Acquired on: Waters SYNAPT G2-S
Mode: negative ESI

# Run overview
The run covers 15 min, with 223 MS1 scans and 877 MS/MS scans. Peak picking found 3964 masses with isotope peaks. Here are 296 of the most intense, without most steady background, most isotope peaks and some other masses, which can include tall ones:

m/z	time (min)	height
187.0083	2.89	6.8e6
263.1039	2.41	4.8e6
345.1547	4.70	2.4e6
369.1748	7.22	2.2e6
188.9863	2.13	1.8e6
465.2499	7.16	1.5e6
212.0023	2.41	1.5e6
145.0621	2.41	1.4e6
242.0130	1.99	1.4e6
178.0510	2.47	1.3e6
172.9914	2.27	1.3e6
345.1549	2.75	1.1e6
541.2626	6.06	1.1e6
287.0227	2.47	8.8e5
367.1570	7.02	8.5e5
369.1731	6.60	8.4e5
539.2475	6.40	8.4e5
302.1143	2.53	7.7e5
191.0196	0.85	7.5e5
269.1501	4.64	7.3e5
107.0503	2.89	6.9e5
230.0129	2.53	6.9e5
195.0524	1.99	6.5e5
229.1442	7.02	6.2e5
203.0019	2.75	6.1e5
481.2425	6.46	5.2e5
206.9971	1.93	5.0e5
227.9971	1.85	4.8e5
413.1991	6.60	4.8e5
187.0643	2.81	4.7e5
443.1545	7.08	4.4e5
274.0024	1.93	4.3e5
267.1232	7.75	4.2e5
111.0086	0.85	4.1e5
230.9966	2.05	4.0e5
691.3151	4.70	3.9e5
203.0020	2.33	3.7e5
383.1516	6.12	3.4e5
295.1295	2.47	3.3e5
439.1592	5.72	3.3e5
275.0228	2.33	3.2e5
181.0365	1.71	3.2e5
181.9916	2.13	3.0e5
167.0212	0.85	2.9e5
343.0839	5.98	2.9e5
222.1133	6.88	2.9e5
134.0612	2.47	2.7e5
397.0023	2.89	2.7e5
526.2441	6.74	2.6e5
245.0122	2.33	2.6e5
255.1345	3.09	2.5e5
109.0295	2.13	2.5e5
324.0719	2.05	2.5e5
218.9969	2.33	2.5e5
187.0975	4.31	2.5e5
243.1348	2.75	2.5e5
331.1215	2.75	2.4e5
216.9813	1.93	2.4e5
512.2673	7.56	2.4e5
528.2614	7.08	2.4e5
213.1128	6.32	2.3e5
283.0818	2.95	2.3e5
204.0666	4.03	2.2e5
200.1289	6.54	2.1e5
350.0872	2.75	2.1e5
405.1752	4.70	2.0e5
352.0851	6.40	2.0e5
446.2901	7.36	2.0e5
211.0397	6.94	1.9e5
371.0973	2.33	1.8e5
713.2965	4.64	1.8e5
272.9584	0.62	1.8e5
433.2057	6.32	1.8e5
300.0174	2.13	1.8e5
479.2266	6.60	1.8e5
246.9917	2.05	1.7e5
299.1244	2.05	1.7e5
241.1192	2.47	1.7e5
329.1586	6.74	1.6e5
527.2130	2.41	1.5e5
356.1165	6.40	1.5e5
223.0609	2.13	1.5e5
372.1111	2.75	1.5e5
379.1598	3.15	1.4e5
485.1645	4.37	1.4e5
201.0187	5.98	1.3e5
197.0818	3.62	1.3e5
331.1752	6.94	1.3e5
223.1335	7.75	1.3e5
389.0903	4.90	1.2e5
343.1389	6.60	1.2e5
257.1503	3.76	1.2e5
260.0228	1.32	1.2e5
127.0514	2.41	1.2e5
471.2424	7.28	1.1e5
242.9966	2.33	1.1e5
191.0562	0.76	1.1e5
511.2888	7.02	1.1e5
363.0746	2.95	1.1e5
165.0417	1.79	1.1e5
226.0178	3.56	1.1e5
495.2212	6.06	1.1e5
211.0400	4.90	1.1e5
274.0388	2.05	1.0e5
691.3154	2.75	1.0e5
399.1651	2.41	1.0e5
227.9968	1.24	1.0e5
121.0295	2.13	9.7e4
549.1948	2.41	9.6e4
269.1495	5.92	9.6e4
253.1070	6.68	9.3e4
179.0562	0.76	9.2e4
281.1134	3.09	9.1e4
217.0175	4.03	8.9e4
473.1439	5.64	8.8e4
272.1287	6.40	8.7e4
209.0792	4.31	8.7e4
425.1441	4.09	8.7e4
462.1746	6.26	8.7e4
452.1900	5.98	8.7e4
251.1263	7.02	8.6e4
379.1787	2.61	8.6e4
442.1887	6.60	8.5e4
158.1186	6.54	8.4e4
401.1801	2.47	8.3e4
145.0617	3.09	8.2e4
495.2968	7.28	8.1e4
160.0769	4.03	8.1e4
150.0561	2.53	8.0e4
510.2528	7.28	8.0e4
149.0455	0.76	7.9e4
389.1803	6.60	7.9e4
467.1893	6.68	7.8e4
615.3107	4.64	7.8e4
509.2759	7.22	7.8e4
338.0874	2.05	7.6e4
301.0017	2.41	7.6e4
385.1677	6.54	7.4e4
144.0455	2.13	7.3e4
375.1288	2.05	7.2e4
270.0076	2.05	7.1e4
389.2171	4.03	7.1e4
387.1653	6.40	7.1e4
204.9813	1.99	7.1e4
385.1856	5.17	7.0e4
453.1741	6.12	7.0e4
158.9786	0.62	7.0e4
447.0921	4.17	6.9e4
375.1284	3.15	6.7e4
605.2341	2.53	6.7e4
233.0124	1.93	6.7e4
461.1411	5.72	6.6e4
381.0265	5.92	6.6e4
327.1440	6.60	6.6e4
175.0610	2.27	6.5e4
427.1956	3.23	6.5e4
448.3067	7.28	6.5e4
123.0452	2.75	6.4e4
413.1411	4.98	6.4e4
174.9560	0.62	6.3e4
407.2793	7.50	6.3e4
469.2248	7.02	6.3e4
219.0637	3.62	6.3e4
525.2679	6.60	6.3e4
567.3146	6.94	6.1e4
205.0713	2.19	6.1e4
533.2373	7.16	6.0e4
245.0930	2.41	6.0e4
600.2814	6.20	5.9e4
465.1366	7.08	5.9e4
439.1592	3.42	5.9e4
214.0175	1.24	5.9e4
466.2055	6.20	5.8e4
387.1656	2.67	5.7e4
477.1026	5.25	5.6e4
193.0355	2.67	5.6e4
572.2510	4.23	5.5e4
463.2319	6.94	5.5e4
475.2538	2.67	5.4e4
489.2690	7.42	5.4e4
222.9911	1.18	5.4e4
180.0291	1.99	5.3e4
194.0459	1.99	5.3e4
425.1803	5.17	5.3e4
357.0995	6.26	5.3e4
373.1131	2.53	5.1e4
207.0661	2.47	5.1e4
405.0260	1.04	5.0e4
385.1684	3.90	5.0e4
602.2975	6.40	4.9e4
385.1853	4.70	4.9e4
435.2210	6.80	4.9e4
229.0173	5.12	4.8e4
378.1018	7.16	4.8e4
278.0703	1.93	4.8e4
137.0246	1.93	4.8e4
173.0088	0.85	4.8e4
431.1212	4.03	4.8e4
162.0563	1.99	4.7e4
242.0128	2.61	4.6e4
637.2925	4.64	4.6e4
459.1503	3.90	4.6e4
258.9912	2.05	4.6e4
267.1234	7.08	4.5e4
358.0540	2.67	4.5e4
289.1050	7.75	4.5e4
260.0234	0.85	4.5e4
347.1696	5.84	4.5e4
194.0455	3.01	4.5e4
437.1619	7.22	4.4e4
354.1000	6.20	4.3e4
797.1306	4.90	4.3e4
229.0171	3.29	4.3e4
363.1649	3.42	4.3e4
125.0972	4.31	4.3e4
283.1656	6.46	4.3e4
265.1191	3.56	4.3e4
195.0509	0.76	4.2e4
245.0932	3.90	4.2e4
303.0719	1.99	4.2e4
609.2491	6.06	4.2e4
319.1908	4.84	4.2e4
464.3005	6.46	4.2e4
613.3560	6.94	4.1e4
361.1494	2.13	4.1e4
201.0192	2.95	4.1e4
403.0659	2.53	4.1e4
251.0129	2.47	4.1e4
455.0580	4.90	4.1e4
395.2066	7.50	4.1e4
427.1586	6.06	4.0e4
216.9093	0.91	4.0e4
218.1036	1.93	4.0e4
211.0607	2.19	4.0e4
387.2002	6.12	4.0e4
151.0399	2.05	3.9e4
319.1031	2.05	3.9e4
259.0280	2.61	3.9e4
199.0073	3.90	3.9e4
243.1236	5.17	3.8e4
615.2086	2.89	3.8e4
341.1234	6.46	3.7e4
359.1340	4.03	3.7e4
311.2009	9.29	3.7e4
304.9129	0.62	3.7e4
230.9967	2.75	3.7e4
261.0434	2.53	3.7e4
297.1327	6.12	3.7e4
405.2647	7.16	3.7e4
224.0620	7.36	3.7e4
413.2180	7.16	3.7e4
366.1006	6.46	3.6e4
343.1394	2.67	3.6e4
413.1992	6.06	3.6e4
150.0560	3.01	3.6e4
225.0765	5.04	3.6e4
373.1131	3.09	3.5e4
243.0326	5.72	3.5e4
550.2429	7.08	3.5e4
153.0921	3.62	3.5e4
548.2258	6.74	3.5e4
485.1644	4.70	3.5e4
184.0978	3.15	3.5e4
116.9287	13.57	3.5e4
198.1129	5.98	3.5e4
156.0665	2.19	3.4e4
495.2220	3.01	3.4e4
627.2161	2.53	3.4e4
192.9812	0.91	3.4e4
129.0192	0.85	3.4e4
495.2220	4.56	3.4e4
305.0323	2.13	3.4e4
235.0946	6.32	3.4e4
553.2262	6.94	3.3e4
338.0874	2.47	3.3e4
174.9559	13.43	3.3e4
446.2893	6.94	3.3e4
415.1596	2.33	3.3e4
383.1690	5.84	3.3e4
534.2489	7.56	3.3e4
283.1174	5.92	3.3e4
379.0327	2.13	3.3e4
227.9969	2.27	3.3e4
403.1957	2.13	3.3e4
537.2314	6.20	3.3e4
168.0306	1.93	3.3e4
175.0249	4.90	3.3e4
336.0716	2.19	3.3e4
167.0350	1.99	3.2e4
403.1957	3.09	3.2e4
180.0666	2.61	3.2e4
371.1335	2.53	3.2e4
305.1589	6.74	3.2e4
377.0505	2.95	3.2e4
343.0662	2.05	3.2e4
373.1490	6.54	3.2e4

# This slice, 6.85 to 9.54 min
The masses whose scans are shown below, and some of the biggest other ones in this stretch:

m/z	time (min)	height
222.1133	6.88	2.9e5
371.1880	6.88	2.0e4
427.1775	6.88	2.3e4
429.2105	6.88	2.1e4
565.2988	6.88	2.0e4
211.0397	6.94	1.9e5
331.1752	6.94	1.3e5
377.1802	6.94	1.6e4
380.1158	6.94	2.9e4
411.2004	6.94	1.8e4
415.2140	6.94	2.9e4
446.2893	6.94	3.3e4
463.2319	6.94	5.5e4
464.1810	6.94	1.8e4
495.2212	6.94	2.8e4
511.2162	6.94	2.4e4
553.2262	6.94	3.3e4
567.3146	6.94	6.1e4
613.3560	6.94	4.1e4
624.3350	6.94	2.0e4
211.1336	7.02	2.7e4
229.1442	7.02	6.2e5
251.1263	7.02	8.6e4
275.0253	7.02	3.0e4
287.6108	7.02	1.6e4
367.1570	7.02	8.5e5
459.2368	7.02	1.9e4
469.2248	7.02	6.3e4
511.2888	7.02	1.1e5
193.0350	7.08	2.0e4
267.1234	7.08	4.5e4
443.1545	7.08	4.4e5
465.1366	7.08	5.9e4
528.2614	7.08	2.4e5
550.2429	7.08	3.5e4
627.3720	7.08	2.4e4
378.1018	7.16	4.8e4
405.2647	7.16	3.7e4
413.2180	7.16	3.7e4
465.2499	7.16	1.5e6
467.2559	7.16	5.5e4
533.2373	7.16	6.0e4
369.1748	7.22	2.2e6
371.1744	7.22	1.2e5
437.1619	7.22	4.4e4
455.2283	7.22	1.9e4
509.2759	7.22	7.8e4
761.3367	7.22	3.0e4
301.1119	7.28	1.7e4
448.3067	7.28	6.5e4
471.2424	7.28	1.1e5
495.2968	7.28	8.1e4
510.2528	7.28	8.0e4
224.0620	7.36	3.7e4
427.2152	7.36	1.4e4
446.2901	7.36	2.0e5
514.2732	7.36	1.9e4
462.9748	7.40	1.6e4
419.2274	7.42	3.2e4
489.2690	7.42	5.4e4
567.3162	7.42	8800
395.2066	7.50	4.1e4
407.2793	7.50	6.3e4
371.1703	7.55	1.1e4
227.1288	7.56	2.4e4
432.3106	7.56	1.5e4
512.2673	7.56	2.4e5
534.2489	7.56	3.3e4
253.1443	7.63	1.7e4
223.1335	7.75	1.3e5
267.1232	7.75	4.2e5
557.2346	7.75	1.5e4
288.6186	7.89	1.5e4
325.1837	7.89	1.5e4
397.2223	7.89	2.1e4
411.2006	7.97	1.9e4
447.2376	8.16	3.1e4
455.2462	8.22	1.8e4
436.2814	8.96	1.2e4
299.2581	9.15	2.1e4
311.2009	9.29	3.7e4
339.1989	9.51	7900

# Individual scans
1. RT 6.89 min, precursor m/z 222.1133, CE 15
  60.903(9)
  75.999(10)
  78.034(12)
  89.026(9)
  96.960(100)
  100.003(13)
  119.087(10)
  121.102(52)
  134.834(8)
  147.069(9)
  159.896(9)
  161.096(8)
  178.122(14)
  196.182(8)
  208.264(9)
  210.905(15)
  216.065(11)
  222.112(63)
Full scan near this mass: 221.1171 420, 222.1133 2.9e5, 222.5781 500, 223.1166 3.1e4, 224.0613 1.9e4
Tentative composition C12H16NO3-.

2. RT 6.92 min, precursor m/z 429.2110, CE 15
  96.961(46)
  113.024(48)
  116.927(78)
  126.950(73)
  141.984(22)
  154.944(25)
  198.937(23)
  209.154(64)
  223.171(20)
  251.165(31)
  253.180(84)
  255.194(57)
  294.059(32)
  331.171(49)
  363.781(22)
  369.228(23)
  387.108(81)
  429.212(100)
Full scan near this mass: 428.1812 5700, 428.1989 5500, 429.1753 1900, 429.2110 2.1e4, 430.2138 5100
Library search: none. No confident formula. Precursor loses C6H8O6 to 253.180.

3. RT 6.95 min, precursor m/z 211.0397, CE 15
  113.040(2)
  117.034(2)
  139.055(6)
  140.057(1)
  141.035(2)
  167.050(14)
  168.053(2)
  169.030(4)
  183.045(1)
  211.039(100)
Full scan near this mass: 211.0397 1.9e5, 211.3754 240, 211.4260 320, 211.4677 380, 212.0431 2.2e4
Likely formula C13H8O3 ([M-H]-, ion C13H7O3-).
Peaks:
- 113.040 C9H5- (loss of C4H2O3)
- 139.055 C11H7- (loss of C2O3)
- 167.050 C12H7O- (loss of CO2)
- 183.045 C12H7O2- (loss of CO)
- 211.039 C13H7O3- (precursor)

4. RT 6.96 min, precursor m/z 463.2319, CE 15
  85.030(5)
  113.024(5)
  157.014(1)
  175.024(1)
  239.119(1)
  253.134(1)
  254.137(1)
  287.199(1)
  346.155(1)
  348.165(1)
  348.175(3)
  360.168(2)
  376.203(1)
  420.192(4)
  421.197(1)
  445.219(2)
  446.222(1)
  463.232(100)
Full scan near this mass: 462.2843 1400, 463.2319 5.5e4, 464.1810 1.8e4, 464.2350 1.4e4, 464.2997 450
Tentative composition C25H35O8-.

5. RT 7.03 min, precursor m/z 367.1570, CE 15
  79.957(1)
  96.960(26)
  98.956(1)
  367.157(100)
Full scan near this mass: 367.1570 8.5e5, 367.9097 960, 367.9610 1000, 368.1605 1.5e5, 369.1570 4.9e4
[M-H]- of C19H28O5S; best candidate, uncertain: dehydroepiandrosterone sulfate, CC12CCC3C(CC=C4CC(OS(=O)(=O)O)CCC43C)C1CCC2=O. Likely class: Steroids and steroid derivatives.
Peaks:
- 96.960 HO4S-
- 367.157 C19H27O5S- (precursor)
Chance of each structure for C19H28O5S [M-H]-:
- dehydroepiandrosterone sulfate, CC12CCC3C(CC=C4CC(OS(=O)(=O)O)CCC43C)C1CCC2=O (0.66)
- CC1CC2C(CC=C3CC(OS(=O)(=O)O)CCC32C)C2CCC(=O)C12 (0.06)
- not listed (0.28)

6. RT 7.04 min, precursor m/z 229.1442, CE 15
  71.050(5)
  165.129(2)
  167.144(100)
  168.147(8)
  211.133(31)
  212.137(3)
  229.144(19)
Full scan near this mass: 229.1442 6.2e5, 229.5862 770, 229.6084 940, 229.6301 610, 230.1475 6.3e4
Tentatively Dodecanedioic acid, O=C(O)CCCCCCCCCCC(=O)O or a related isomer (C12H22O4, [M-H]-). Likely class: Fatty Acyls.
Peaks:
- 71.050 C4H7O-
- 167.144 C11H19O- (loss of CH2O3)
- 211.133 C12H19O3- (loss of H2O)
- 229.144 C12H21O4- (precursor)

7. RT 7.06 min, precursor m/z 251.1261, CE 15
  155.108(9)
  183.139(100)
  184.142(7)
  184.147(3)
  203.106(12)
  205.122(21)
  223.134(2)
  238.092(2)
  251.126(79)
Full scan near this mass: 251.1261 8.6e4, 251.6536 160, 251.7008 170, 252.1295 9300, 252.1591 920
Appears at about the same time as scan 6, and together they fit one molecule, C12H22O4, as [M-H]- there and [M+Na-2H]- here. The ion is then C12H20NaO4-.
Peaks:
- 155.108 C9H15O2- (loss of C3H5NaO2)
- 183.139 C11H19O2- (loss of CHNaO2)
- 203.106 C11H16NaO2- (loss of CH4O2)
- 205.122 C11H18NaO2- (loss of CH2O2)
- 251.126 C12H20NaO4- (precursor)

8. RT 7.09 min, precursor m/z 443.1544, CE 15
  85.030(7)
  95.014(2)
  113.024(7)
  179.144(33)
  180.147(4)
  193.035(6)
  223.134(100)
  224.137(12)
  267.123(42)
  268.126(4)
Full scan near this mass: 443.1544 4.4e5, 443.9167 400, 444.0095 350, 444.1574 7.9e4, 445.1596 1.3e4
Tentative composition C20H27O11-.
Peaks:
- 85.030 C4H5O2-
- 113.024 C5H5O3-
- 179.144 C12H19O-
- 193.035 C6H9O7-
- 223.134 C13H19O3-
- 267.123 C14H19O5-
Chance of each structure for C20H28O11 [M-H]-:
- CC12CCC(C(=O)OC3OC(C(=O)O)C(O)C(O)C3O)C(CCC(=O)O)C1CCC2=O (0.38)
- not listed (0.62)

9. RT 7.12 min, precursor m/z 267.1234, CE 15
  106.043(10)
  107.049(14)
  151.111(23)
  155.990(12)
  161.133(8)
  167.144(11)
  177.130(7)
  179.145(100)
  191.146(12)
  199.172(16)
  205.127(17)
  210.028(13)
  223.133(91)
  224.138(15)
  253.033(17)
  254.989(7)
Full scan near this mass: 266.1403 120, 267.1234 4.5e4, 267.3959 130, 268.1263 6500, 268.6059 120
Comes out with scan 8, whose fragments include this mass, so it may be a piece broken off in the ion source. Going by this scan only: Likely formula C14H20O5 ([M-H]-, ion C14H19O5-). This scan alone may not settle the call.
Peaks:
- 107.049 C7H7O-
- 161.133 C12H17-
- 167.144 C11H19O- (loss of C3O4)
- 177.130 C12H17O- (loss of C2H2O4)
- 179.145 C12H19O- (loss of C2O4)
- 223.133 C13H19O3- (loss of CO2)
Chance of each structure for C14H20O5 [M-H]-:
- CCCCCc1oc(CCC(=O)O)c(C(=O)O)c1C (0.27)
- 2-(2-carboxyethyl)-4,5-dipropylfuran-3-carboxylic acid, CCCc1oc(CCC(=O)O)c(C(=O)O)c1CCC (0.04)
- not listed (0.69)

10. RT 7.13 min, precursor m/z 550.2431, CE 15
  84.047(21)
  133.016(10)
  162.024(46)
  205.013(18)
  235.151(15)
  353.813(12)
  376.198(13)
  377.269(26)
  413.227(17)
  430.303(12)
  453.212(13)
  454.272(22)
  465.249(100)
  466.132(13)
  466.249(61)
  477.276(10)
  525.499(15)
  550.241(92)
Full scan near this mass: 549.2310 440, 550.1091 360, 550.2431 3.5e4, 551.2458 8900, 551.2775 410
Likely formula C26H43NO8S ([M+Na-2H]-, ion C26H41NNaO8S-). Likely class: Steroids and steroid derivatives. This ion alone may not settle the call.
Peaks:
- 133.016 C4H5O5-
- 162.024 C5H8NO3S-
- 550.241 C26H41NNaO8S- (precursor)

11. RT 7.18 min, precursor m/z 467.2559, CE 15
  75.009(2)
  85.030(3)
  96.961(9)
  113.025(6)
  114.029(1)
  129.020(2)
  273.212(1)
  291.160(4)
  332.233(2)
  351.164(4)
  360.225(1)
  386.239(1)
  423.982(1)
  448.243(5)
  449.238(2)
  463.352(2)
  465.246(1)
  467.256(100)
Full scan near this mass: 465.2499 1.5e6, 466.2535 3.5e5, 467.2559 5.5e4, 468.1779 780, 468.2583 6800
Tentative composition C25H37O8-. The selected precursor is its M+2 isotope peak.

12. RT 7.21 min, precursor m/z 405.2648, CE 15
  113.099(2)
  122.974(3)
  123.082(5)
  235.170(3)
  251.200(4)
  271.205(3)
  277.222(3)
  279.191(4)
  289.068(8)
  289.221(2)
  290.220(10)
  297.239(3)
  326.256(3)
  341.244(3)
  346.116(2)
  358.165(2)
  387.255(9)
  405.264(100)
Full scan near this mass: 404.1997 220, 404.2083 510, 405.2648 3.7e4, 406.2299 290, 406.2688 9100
Tentative composition C24H37O5-.

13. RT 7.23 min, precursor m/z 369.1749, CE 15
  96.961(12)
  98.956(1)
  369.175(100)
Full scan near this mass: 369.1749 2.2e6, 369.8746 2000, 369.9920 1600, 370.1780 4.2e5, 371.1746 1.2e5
[M-H]- of C19H30O5S, probably epiandrosterone sulfate, CC12CCC3C(CCC4CC(OS(=O)(=O)O)CCC43C)C1CCC2=O. Likely class: Steroids and steroid derivatives.
Peaks:
- 96.961 HO4S- hydrogen sulfate
- 369.175 C19H29O5S- (precursor)
Chance of each structure for C19H30O5S [M-H]-:
- epiandrosterone sulfate, CC12CCC3C(CCC4CC(OS(=O)(=O)O)CCC43C)C1CCC2=O (0.78)
- 4-androsten-3beta,17beta-diol 17-sulfate, CC12CCC(O)C=C1CCC1C2CCC2(C)C(OS(=O)(=O)O)CCC12 (0.05)
- not listed (0.17)

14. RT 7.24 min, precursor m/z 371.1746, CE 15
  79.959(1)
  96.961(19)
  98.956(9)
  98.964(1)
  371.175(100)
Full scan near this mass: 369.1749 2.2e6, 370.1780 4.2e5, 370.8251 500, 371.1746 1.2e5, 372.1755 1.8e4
Tentative composition C19H29O5S-. The selected precursor is its M+2 isotope peak.

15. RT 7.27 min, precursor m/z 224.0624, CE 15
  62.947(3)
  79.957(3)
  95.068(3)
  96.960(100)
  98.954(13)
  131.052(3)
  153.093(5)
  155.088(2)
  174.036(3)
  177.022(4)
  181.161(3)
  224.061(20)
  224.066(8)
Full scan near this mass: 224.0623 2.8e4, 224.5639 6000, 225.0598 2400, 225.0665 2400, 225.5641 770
Reads as multiply charged ion. This ion alone may not settle the call.

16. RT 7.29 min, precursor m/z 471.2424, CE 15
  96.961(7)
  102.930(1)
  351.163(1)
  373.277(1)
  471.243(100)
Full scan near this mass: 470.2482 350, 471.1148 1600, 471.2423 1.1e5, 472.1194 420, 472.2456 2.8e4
Likely formula C24H40O7S ([M-H]-, ion C24H39O7S-). Likely class: Steroids and steroid derivatives. This scan alone may not settle the call.
Peaks:
- 96.961 HO4S-
- 351.163 C19H27O4S-
- 373.277 C24H37O3- (loss of H2O4S)
- 471.243 C24H39O7S- (precursor)
Chance of each structure for C24H40O7S [M-H]-:
- Ursodeoxycholic acid 3-sulfate, CC(CCC(=O)O)C1CCC2C3C(O)CC4CC(OS(=O)(=O)O)CCC4(C)C3CCC12C (0.04)
- 3-Ketopetromyzonol sulfate, CC(CCCOS(=O)(=O)O)C1CCC2C3C(O)CC4CC(=O)CCC4(C)C3CC(O)C12C (0.04)
- deoxycholic acid 12-sulfate, CC(CCC(=O)O)C1CCC2C3CCC4CC(O)CCC4(C)C3CC(OS(=O)(=O)O)C12C (0.04)
- Chenodeoxycholic acid sulfate, CC(CCC(=O)O)C1CCC2C3C(OS(=O)(=O)O)CC4CC(O)CCC4(C)C3CCC12C (0.03)
- not listed (0.85)

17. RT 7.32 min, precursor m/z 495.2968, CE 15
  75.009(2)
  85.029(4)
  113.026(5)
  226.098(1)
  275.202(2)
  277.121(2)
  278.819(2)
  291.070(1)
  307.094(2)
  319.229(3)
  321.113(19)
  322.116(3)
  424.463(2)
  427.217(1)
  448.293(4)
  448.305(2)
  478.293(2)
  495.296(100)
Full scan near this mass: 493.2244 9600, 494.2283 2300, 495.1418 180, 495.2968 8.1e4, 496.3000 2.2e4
Tentative composition C27H43O8-.

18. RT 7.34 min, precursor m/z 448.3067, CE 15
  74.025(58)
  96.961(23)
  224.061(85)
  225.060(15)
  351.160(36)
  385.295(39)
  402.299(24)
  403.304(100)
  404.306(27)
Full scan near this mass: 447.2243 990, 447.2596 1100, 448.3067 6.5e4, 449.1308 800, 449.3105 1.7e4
Tentative composition C26H42NO5-.

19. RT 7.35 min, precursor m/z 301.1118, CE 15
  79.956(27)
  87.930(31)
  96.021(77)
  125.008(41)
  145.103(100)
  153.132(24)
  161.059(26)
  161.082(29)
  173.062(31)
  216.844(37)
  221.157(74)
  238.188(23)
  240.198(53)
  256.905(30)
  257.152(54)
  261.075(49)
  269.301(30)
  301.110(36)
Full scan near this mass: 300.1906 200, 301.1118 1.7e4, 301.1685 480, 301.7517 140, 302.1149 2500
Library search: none. Tentative formulas, best first: C14H21O5S-, score 0.09. Precursor loses SO3 to 221.157.

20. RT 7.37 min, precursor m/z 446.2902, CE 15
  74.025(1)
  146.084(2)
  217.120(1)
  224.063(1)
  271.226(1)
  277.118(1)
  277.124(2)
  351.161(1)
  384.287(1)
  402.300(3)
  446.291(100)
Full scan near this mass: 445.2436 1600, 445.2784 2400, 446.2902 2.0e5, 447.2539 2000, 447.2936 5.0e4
Tentative composition C26H40NO5-.
Peaks:
- 74.025 C2H4NO2-
- 146.084 C6H12NO3-
- 271.226 C16H31O3-
- 402.300 C25H40NO3- (loss of CO2)
- 446.291 C26H40NO5- (precursor)
Chance of each structure for C26H41NO5 [M-H]-:
- 7-oxo-glycolithocholate, CC(CCC(=O)NCC(=O)O)C1CCC2C3C(=O)CC4CC(O)CCC4(C)C3CCC12C (0.09)
- CC(CCC(=O)NCC(=O)O)C1CCC2C3C(O)CC4CC(=O)CCC4(C)C3CCC12C (in silico) (0.07)
- not listed (0.84)

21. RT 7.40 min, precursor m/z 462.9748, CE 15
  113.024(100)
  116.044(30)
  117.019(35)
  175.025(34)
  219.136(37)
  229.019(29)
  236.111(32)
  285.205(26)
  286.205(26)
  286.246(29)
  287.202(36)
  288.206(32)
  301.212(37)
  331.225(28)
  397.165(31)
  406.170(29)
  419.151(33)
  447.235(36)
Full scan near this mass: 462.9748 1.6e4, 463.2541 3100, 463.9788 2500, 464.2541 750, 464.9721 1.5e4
Tentative composition C18H14Cl3O8-. Much of the strong signal is not assigned to this ion.

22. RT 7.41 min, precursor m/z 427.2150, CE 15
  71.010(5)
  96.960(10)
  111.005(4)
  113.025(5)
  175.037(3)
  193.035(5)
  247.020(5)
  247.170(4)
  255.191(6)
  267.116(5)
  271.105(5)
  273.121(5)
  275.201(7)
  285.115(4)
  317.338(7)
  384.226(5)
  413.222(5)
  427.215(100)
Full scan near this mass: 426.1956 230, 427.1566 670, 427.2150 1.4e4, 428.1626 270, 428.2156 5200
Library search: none. No confident formula.

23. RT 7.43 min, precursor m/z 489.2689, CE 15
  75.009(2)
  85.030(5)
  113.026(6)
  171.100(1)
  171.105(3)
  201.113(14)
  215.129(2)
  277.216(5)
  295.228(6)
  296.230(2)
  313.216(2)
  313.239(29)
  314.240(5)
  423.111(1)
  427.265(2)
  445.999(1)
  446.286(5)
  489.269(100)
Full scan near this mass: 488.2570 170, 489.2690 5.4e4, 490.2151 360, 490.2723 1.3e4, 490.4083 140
Likely formula C24H42O10 ([M-H]-, ion C24H41O10-). Likely class: Fatty Acyls.
Peaks:
- 75.009 C2H3O3-
- 85.030 C4H5O2-
- 113.026 C5H5O3-
- 201.113 C10H17O4-
- 215.129 C11H19O4-
- 277.216 C18H29O2-
- 295.228 C18H31O3-
- 313.216 C21H29O2-
- 313.239 C18H33O4-
- 489.269 C24H41O10- (precursor)
Chance of each structure for C24H42O10 [M-H]-:
- 9-Hydroxy-10-O-glucuronoside-12Z-octadecenoate, CCCCCC=CCC(OC1OC(C(=O)O)C(O)C(O)C1O)C(O)CCCCCCCC(=O)O (0.08)
- 10-Hydroxy-octadec-12Z-enoate-9-glucuronide, CCCCCC=CCC(O)C(CCCCCCCC(=O)O)OC1OC(C(=O)O)C(O)C(O)C1O (0.07)
- 12-Hydroxy-13-O-glucuronoside-octadec-9Z-enoate, CCCCCC(O)C(CC=CCCCCCCCC(=O)O)OC1OC(C(=O)O)C(O)C(O)C1O (0.04)
- not listed (0.81)

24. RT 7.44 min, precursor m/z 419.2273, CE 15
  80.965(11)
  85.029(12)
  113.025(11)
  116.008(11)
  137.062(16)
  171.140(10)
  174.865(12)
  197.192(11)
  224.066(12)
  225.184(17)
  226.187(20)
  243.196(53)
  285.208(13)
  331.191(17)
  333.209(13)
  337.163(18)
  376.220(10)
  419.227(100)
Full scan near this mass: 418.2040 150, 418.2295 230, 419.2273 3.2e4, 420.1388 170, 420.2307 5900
Ion formula C20H35O9-; adduct and structure open. This scan alone may not settle the call.

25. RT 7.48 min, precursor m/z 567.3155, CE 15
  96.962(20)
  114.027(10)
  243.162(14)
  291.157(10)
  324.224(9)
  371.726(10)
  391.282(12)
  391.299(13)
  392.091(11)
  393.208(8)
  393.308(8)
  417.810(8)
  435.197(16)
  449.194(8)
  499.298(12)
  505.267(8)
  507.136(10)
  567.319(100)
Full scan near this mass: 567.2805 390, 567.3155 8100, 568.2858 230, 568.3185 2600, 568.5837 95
Tentative composition C30H47O10-. This scan alone may not settle the call.

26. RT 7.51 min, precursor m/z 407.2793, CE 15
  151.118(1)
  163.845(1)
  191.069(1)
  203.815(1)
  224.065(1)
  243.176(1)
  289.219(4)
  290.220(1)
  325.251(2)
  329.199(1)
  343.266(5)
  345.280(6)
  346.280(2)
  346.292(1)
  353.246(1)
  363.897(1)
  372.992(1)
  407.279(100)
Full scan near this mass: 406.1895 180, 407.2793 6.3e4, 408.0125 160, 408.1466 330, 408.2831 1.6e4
Tentatively cholic acid, CC(CCC(=O)O)C1CCC2C3C(O)CC4CC(O)CCC4(C)C3CC(O)C12C or a related isomer (C24H40O5, [M-H]-).

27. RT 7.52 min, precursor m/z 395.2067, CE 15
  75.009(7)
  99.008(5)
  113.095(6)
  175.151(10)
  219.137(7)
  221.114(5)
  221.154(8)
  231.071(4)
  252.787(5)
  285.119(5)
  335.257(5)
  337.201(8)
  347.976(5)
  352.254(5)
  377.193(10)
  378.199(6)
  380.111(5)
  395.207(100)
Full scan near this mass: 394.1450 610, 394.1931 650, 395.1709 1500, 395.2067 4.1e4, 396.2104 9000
Tentative composition C21H31O7-.

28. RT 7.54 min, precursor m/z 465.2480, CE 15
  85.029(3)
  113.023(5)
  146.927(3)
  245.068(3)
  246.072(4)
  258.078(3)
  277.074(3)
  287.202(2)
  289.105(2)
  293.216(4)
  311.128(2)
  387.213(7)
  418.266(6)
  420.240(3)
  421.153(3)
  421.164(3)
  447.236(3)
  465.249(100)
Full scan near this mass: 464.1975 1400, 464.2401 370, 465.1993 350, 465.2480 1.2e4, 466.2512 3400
Tentative composition C25H37O8-. This scan alone may not settle the call.

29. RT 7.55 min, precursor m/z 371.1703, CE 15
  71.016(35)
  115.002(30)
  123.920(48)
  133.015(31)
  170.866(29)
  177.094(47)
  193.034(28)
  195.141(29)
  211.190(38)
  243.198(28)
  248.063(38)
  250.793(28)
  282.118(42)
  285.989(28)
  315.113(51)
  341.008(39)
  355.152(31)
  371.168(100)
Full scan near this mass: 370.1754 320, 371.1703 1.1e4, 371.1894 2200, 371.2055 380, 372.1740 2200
Tentative composition C19H29O5S-. The selected precursor is its M+2 isotope peak.

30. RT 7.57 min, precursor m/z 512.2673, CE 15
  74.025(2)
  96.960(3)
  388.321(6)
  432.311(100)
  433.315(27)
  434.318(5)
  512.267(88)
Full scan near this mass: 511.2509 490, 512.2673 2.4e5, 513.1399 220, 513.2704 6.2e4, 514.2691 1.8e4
Best structure, with high confidence: Sulfoglycolithocholic acid, CC(CCC(=O)NCC(=O)O)C1CCC2C3CCC4CC(OS(=O)(=O)O)CCC4(C)C3CCC12C (C26H43NO7S, [M-H]-). Likely class: Steroids and steroid derivatives.
Peaks:
- 388.321 C25H42NO2-
- 432.311 C26H42NO4- (loss of SO3)
- 512.267 C26H42NO7S- (precursor)
Chance of each structure for C26H43NO7S [M-H]-:
- Sulfoglycolithocholic acid, CC(CCC(=O)NCC(=O)O)C1CCC2C3CCC4CC(OS(=O)(=O)O)CCC4(C)C3CCC12C (0.91)
- not listed (0.09)

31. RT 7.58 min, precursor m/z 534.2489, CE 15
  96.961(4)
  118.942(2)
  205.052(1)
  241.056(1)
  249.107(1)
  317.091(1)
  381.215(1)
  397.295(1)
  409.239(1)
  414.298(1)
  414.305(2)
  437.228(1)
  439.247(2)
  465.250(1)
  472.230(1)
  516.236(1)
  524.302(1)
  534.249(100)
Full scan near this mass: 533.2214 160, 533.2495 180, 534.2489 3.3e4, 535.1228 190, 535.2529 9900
Elutes with scan 30, and the two masses fit one molecule, C26H43NO7S, as [M-H]- there and [M+Na-2H]- here. [M+Na-2H]- of C26H43NO7S; best candidate, uncertain: Sulfoglycolithocholic acid, CC(CCC(=O)NCC(=O)O)C1CCC2C3CCC4CC(OS(=O)(=O)O)CCC4(C)C3CCC12C. This ion alone may not settle the call.
Peaks:
- 96.961 HO4S-
- 397.295 C23H41O5-
- 414.298 C24H41NNaO3-
- 472.230 C24H35NNaO7- (loss of C2H6S)
- 516.236 C26H39NNaO6S- (loss of H2O)
- 534.249 C26H41NNaO7S- (precursor)

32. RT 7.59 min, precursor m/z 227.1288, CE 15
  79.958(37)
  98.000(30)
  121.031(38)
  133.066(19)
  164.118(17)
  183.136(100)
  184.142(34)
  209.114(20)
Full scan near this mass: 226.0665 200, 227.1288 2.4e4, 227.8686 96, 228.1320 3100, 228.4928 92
Ion formula C12H19O4-; adduct and structure open. This scan alone may not settle the call.

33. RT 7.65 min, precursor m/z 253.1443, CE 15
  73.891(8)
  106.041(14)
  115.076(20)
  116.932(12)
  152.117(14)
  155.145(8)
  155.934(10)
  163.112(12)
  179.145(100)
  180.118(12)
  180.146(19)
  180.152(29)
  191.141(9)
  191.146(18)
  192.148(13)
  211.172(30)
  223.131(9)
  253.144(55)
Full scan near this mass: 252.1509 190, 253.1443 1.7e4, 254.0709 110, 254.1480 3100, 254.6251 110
Likely formula C14H22O4 ([M-H]-, ion C14H21O4-).
Peaks:
- 115.076 C6H11O2-
- 155.145 C10H19O- (loss of C4H2O3)
- 163.112 C11H15O- (loss of C3H6O3)
- 179.145 C12H19O- (loss of C2H2O3)
- 191.146 C13H19O- (loss of CH2O3)
- 253.144 C14H21O4- (precursor)
Chance of each structure for C14H22O4 [M-H]-:
- Oblongolide S, CC1CCC2C(C=CC(O)(CO)C2(C)C(=O)O)C1 (0.14)
- not listed (0.86)

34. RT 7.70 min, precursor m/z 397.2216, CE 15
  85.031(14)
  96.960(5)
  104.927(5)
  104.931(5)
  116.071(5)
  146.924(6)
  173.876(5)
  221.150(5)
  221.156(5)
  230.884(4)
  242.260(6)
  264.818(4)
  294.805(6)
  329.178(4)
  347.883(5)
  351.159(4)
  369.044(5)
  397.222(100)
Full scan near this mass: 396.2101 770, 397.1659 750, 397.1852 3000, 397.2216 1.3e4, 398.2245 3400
Tentative composition C21H33O7-. This scan alone may not settle the call.

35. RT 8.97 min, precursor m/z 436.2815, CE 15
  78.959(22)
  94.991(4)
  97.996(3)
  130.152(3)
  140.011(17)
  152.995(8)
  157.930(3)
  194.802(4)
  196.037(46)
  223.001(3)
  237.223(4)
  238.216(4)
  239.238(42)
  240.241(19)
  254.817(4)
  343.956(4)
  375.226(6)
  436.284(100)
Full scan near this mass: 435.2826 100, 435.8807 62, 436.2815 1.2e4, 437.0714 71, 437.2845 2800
Ion formula C21H43NO6P-; adduct and structure open. Likely class: Glycerophospholipids.
Peaks:
- 78.959 O3P-
- 94.991 CH4O3P-
- 140.011 C2H7NO4P-
- 152.995 C3H6O5P-
- 196.037 C5H11NO5P-
- 237.223 C16H29O-
- 238.216 C15H28NO-
- 239.238 C16H31O-
- 436.284 C21H43NO6P- (precursor)

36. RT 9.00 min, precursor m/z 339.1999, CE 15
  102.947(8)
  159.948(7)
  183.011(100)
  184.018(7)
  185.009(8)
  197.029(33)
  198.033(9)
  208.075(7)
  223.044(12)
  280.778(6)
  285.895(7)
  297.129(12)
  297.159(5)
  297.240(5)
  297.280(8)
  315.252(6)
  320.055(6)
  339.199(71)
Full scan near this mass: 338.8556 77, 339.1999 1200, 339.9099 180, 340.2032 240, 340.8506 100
Likely formula C19H32O3S ([M-H]-, ion C19H31O3S-).
Peaks:
- 183.011 C8H7O3S-
- 197.029 C9H9O3S-
- 339.199 C19H31O3S- (precursor)
Chance of each structure for C19H32O3S [M-H]-:
- 4-tridecylbenzenesulfonic acid, CCCCCCCCCCCCCc1ccc(S(=O)(=O)O)cc1 (0.35)
- not listed (0.65)

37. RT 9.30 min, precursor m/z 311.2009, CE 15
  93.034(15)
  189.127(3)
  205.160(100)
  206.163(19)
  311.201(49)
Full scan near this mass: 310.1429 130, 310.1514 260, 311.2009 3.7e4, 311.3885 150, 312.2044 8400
Likely formula C21H28O2 ([M-H]-, ion C21H27O2-). Likely class: Benzene and substituted derivatives.
Peaks:
- 93.034 C6H5O-
- 205.160 C14H21O-
- 311.201 C21H27O2- (precursor)
Chance of each structure for C21H28O2 [M-H]-:
- CC(C)(C)c1cc(Cc2ccccc2O)c(O)c(C(C)(C)C)c1 (in silico) (0.14)
- 2,6-ditert-butyl-4-[(2-hydroxyphenyl)methyl]phenol, CC(C)(C)c1cc(Cc2ccccc2O)cc(C(C)(C)C)c1O (0.09)
- not listed (0.77)

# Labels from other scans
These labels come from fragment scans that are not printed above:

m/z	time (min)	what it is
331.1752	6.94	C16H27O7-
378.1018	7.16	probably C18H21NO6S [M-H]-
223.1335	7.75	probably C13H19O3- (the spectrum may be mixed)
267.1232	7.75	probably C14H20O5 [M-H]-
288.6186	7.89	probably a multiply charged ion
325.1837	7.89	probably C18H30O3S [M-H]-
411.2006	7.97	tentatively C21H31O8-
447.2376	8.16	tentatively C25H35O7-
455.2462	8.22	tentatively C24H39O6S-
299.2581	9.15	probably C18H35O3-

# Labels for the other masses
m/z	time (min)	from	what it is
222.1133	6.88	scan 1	tentatively C12H16NO3-
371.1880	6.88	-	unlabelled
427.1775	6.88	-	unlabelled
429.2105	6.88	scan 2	unlabelled
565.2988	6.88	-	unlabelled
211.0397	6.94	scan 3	probably C13H8O3 [M-H]-
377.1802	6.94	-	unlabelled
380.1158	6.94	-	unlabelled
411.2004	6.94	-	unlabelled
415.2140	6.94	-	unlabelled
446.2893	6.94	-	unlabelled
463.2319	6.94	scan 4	tentatively C25H35O8-
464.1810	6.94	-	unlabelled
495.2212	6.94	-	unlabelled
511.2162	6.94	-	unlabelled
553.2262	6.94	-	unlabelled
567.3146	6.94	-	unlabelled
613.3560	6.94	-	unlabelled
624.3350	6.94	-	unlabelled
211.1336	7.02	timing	probably [M-H-H2O]- of the molecule that gives 229.1442 (tentatively Dodecanedioic acid or an isomer)
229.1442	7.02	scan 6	tentatively Dodecanedioic acid or an isomer, C12H22O4 [M-H]-
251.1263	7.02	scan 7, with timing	probably [M+Na-2H]- of the molecule that gives 229.1442 (tentatively Dodecanedioic acid or an isomer)
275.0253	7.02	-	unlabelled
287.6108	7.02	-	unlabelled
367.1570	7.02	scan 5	tentatively dehydroepiandrosterone sulfate, C19H28O5S [M-H]-
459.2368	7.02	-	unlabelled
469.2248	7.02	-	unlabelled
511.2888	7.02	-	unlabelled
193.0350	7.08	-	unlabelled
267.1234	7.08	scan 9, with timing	C14H19O5-, probably an in-source fragment of the molecule that gives 443.1545 (tentatively C20H27O11-)
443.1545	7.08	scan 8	tentatively C20H27O11-
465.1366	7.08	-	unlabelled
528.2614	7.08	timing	probably [M-H]- of the molecule that gives 550.2429 (C26H43NO8S)
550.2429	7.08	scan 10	probably C26H43NO8S [M+Na-2H]-
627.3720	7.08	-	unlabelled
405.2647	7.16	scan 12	tentatively C24H37O5-
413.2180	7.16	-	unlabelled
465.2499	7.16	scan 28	tentatively C25H37O8-
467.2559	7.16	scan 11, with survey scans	probably an isotope peak of 465.2499
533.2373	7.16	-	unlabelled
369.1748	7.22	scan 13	likely epiandrosterone sulfate, C19H30O5S [M-H]-
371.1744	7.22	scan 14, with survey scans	probably an isotope peak of 369.1748
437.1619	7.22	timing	probably [M-H+HCOONa]- of the molecule that gives 369.1748 (likely epiandrosterone sulfate)
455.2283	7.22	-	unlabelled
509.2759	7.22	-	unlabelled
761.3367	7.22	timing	probably [2M+Na-2H]- of the molecule that gives 369.1748 (likely epiandrosterone sulfate)
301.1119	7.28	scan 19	unlabelled
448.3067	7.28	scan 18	tentatively C26H42NO5-
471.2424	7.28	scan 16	probably C24H40O7S [M-H]-
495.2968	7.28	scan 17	tentatively C27H43O8-
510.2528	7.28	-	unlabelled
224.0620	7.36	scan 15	probably a multiply charged ion
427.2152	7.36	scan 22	unlabelled
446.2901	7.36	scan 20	tentatively C26H40NO5-
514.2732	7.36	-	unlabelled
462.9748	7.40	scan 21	tentatively C18H14Cl3O8- (the spectrum may be mixed)
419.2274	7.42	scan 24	probably C20H35O9-
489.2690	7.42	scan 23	probably C24H42O10 [M-H]-
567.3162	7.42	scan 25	tentatively C30H47O10-
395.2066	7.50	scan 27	tentatively C21H31O7-
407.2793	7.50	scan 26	tentatively cholic acid or an isomer, C24H40O5 [M-H]-
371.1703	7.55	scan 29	perhaps an isotope peak of C19H29O5S-
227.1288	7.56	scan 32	probably C12H19O4-
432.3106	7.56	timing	probably an in-source fragment of the molecule that gives 512.2673 (Sulfoglycolithocholic acid)
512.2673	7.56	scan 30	Sulfoglycolithocholic acid, C26H43NO7S [M-H]-
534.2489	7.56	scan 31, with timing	probably [M+Na-2H]- of the molecule that gives 512.2673 (Sulfoglycolithocholic acid)
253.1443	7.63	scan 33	probably C14H22O4 [M-H]-
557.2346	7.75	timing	probably [2M+Na-2H]- of the molecule that gives 267.1232 (C14H20O5)
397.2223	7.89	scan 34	tentatively C21H33O7-
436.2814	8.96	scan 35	C21H43NO6P-
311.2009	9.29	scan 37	probably C21H28O2 [M-H]-
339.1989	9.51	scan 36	probably C19H32O3S [M-H]-

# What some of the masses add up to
- At 7.02 min, 3 masses probably come from one molecule, tentatively Dodecanedioic acid or an isomer (C12H22O4): 229.1442 [M-H]-, 251.1263 [M+Na-2H]- and 211.1336 [M-H-H2O]-.
- At 7.08 min, 2 masses probably come from one molecule, C26H43NO8S: 550.2429 [M+Na-2H]- and 528.2614 [M-H]-.
- At 7.22 min, 3 masses probably come from one molecule, likely epiandrosterone sulfate (C19H30O5S): 369.1748 [M-H]-, 437.1619 [M-H+HCOONa]- and 761.3367 [2M+Na-2H]-.
- At 7.56 min, 3 masses probably come from one molecule, Sulfoglycolithocholic acid (C26H43NO7S): 512.2673 [M-H]-, 534.2489 [M+Na-2H]- and 432.3106 fragment.
- At 7.75 min, 2 masses probably come from one molecule, C14H20O5: 267.1232 [M-H]- and 557.2346 [2M+Na-2H]-.